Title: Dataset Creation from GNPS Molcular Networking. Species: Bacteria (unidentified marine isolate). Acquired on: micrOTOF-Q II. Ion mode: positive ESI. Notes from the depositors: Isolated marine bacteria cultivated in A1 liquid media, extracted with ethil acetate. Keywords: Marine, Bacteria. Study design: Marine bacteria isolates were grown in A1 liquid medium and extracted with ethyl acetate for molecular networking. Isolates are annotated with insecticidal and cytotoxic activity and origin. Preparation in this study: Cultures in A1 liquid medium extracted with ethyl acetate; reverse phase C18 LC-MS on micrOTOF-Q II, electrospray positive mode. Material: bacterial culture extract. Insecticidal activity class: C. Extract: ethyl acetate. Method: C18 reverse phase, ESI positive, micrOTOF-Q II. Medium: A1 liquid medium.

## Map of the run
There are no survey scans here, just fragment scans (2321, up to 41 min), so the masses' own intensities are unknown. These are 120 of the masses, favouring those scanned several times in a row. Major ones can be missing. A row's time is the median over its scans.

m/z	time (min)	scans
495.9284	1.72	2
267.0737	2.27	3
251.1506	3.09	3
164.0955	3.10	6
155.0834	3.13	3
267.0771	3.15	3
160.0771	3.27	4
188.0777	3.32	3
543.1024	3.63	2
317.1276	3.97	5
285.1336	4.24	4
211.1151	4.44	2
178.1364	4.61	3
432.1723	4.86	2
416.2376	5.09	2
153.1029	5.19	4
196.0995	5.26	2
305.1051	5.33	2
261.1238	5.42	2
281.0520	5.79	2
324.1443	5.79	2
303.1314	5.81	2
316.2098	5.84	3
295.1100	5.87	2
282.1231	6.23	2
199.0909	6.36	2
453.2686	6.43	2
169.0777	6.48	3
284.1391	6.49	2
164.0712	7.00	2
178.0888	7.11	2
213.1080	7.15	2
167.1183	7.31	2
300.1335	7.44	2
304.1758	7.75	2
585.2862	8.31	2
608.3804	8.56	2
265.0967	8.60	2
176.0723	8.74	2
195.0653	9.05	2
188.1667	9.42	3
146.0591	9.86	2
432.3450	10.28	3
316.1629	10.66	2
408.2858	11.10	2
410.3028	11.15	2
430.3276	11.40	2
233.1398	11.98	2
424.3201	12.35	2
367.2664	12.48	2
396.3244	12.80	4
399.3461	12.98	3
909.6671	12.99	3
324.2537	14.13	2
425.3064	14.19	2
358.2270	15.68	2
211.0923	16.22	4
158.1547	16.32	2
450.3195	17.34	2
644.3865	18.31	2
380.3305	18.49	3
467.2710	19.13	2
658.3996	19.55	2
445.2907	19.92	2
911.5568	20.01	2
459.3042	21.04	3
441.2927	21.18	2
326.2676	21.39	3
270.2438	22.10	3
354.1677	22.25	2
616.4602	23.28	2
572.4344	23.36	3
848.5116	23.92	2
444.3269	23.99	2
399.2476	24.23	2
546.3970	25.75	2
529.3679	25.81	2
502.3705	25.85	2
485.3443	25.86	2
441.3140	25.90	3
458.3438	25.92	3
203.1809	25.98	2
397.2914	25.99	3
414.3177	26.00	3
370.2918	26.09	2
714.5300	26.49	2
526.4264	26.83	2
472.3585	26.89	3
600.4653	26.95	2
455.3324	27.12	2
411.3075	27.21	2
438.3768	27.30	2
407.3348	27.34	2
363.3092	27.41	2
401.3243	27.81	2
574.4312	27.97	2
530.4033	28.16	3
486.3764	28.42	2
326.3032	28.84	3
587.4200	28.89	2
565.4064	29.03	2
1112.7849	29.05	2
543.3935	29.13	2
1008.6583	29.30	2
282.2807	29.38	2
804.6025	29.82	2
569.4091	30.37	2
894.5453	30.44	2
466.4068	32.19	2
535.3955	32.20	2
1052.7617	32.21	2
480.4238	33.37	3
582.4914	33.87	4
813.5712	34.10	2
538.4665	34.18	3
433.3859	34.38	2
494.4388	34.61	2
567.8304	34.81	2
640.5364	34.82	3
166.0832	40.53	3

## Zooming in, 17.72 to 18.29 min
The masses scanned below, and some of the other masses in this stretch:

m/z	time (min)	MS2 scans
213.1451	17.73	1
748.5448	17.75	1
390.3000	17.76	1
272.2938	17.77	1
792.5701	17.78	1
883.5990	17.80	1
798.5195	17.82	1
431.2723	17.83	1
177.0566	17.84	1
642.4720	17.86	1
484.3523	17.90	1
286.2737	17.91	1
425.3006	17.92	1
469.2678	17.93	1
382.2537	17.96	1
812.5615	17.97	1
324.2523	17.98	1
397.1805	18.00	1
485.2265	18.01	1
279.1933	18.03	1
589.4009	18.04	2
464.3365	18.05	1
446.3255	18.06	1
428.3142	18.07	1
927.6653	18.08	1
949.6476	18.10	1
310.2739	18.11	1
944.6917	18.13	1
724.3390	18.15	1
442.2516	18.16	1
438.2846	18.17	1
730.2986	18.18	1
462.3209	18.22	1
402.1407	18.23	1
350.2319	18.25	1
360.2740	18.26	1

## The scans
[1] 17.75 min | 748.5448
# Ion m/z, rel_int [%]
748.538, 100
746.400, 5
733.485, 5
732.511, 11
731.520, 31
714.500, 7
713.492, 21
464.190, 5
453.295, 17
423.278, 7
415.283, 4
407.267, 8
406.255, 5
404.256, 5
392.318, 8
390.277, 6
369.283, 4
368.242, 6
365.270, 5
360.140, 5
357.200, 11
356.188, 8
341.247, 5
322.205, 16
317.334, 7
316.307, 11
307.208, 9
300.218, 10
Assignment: Losses from the precursor: NH3 to 731.520. Ranked ion formulas (unconfirmed): C40H79NO9P+, score 0.26.

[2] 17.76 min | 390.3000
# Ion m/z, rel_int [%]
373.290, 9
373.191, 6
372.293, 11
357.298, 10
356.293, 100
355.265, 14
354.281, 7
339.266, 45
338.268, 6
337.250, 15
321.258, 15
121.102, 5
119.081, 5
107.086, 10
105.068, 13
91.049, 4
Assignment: Best ion formula, uncertain: C24H40NO3+.

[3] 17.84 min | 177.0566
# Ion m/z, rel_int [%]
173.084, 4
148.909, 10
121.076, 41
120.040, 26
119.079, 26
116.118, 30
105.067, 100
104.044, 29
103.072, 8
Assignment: Not annotated.

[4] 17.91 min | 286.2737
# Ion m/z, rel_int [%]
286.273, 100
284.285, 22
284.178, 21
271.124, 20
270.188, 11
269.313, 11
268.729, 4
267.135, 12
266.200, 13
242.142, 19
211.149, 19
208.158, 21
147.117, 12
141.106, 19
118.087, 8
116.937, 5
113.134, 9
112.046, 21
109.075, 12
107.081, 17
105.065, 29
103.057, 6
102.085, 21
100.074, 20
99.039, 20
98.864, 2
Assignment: Best ion formula, uncertain: C17H36NO2+. Much of the strong signal is not assigned to this ion.

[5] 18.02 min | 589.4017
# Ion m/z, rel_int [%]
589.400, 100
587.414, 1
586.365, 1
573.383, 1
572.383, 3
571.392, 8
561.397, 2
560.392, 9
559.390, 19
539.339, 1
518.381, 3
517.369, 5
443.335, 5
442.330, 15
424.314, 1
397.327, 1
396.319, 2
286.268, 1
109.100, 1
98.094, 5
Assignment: Losses from the precursor: H2O to 571.392, CH2O to 559.390. Ranked ion formulas (unconfirmed): C37H53N2O4+, score 0.50. Top candidate: [M+H]+ of C37H52N2O4. Assuming C37H53N2O4+: peaks explained: 571.392 C37H51N2O3+, 559.390 C36H51N2O3+, 517.369 C35H49O3+, 442.330 C28H44NO3+, 424.314 C28H42NO2+, 397.327 C24H45O4+, 109.100 C8H13+.

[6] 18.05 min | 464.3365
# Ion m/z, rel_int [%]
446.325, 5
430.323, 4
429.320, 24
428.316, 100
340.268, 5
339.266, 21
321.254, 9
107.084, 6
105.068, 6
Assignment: Likely CC(CCC(=O)NCCC(=O)O)C1CCC2C3CCC4CC(O)CCC4(C)C3CC(O)C12C or a close isomer (C27H45NO5, [M+H]+). (p = 0.74). Class: Steroids and steroid derivatives.
Peaks:
m/z 105.068 C8H9+
m/z 107.084 C8H11+
m/z 321.254 C24H33+
m/z 339.266 C24H35O+
m/z 428.316 C27H42NO3+ (loss of 2 H2O)
m/z 446.325 C27H44NO4+ (loss of H2O)

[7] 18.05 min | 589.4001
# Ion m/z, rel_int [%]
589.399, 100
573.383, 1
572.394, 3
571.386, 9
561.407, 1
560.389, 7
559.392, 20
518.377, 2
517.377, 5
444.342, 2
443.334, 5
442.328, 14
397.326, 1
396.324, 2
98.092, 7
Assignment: Losses from the precursor: H2O to 571.386. Ranked ion formulas (unconfirmed): C37H53N2O4+, score 0.24.

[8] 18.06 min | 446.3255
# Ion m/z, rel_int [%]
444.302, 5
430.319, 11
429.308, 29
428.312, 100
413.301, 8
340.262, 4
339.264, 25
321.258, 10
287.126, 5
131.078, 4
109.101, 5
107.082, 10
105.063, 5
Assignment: Appears at about the same time as scan 6, and together they fit one molecule, C27H45NO5, as [M+H]+ there and [M+H-H2O]+ here. So this ion is probably C27H44NO4+.
Peaks:
m/z 109.101 C8H13+
m/z 321.258 C24H33+
m/z 339.264 C24H35O+
m/z 340.262 C23H34NO+
m/z 428.312 C27H42NO3+ (loss of H2O)

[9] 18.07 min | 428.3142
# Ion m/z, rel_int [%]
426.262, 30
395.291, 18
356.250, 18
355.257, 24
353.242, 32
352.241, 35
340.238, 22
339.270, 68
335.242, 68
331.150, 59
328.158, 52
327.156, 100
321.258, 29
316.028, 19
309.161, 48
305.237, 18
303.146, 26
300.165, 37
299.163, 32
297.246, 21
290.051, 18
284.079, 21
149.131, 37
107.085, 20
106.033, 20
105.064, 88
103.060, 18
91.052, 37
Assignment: Best ion formula, uncertain: C27H42NO3+. Another ion of the same compound would help confirm this.

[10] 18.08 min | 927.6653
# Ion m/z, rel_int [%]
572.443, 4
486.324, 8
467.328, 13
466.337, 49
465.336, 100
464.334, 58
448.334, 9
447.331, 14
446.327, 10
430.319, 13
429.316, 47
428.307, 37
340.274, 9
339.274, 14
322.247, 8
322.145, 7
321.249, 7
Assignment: Appears at about the same time as scan 6, and together they fit one molecule, C27H45NO5, as [M+H]+ there and [2M+H]+ here. So this ion is probably C54H91N2O10+.

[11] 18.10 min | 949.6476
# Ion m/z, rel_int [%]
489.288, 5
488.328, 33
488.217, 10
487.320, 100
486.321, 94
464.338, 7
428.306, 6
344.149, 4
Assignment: Elutes with scan 6, and the two masses fit one molecule, C27H45NO5, as [M+H]+ there and [2M+Na]+ here. So this ion is probably C54H90N2NaO10+.
Peaks:
m/z 464.338 C27H46NO5+

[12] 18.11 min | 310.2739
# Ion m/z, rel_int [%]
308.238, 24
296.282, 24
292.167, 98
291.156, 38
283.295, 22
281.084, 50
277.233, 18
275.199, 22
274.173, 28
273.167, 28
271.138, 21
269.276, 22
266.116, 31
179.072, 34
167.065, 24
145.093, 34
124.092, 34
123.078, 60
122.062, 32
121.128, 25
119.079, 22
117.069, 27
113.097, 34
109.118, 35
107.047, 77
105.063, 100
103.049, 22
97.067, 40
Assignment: Best ion formula, uncertain: C19H36NO2+. Much of the strong signal is not assigned to this ion.

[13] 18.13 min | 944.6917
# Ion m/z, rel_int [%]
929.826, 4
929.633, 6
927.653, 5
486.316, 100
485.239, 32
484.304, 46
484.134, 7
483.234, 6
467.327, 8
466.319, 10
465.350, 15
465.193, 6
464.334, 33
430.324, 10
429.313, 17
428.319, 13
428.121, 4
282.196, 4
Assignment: Elutes with scan 6, and the two masses fit one molecule, C27H45NO5, as [M+H]+ there and [2M+NH4]+ here. So this ion is probably C54H94N3O10+.
Peaks:
m/z 282.196 C18H24N3+

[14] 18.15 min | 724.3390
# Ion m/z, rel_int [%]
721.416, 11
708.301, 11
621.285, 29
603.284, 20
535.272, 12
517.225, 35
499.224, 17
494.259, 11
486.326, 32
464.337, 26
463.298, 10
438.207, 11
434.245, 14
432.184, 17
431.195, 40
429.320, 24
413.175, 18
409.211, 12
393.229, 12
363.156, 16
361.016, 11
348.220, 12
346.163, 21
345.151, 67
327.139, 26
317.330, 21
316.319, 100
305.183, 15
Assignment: Ranked ion formulas (unconfirmed): C32H54NO17+, score 0.32.

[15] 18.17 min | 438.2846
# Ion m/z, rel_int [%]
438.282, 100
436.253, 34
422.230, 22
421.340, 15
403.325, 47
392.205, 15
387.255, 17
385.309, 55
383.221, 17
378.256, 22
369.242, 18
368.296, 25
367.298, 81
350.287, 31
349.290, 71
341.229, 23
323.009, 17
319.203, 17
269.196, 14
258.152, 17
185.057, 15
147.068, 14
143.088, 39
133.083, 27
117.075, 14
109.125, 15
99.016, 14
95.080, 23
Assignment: Best ion formula, uncertain: C22H41NNaO6+. Another ion of the same compound would help confirm this. Much of the strong signal is not assigned to this ion.

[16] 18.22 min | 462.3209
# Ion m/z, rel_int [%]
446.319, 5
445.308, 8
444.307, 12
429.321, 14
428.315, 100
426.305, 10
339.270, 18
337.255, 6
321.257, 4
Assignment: Best ion formula, uncertain: C27H44NO5+.

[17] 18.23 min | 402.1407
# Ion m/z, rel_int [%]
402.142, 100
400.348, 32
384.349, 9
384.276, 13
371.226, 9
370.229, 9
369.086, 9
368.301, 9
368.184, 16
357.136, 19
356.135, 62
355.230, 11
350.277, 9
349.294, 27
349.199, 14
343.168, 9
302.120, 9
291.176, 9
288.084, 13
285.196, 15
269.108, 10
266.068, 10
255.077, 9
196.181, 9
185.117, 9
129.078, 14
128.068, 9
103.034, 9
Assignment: Losses from the precursor: CH2O2 to 356.135.

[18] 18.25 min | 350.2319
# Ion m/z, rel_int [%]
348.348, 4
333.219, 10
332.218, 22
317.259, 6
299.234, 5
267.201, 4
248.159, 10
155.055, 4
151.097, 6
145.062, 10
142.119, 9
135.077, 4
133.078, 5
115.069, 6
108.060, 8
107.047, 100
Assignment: C20H32NO4+; most likely C20H31NO4 as [M+H]+. No structure assigned. (p = 0.84).
Peaks:
m/z 107.047 C7H7O+
m/z 151.097 C6H15O4+
m/z 332.218 C20H30NO3+ (loss of H2O)

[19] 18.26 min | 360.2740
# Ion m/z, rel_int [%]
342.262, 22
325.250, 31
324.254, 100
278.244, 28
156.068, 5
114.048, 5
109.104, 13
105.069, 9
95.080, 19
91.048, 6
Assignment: C19H38NO5+; most likely C19H37NO5 as [M+H]+. No structure assigned. (p = 0.71).
Peaks:
m/z 105.069 C8H9+
m/z 278.244 C18H32NO+
m/z 324.254 C19H34NO3+ (loss of 2 H2O)
m/z 342.262 C19H36NO4+ (loss of H2O)

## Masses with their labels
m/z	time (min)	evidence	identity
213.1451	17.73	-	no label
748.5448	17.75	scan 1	no label
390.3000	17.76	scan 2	tentatively C24H40NO3+
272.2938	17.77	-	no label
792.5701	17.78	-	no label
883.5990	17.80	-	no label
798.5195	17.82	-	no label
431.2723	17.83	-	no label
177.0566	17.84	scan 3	no label
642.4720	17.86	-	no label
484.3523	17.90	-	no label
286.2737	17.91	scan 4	tentatively C17H36NO2+ (the spectrum may be mixed)
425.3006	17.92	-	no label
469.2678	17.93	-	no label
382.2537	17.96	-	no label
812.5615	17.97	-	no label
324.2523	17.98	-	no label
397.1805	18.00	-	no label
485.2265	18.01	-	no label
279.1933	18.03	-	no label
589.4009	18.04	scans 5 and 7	no label
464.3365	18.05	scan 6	likely CC(CCC(=O)NCCC(=O)O)C1CCC2C3CCC4CC(O)CCC4(C)C3CC(O)C12C or an isomer, C27H45NO5 [M+H]+
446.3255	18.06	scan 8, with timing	probably [M+H-H2O]+ of the molecule that gives 464.3365 (C27H45NO5)
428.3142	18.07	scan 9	tentatively C27H42NO3+
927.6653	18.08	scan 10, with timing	probably [2M+H]+ of the molecule that gives 464.3365 (C27H45NO5)
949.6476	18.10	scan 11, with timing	probably [2M+Na]+ of the molecule that gives 464.3365 (C27H45NO5)
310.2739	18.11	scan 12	tentatively C19H36NO2+ (the spectrum may be mixed)
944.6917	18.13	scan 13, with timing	probably [2M+NH4]+ of the molecule that gives 464.3365 (C27H45NO5)
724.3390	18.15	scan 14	no label
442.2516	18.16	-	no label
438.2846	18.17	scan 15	tentatively C22H41NNaO6+ (the spectrum may be mixed)
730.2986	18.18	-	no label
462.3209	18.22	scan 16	tentatively C27H44NO5+
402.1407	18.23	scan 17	no label
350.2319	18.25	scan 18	probably C20H31NO4 [M+H]+
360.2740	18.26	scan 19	probably C19H37NO5 [M+H]+

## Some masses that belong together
- At 18.05 min, 5 masses probably come from one molecule, likely CC(CCC(=O)NCCC(=O)O)C1CCC2C3CCC4CC(O)CCC4(C)C3CC(O)C12C or an isomer (C27H45NO5): 464.3365 [M+H]+, 446.3255 [M+H-H2O]+, 927.6653 [2M+H]+, 949.6476 [2M+Na]+ and 944.6917 [2M+NH4]+.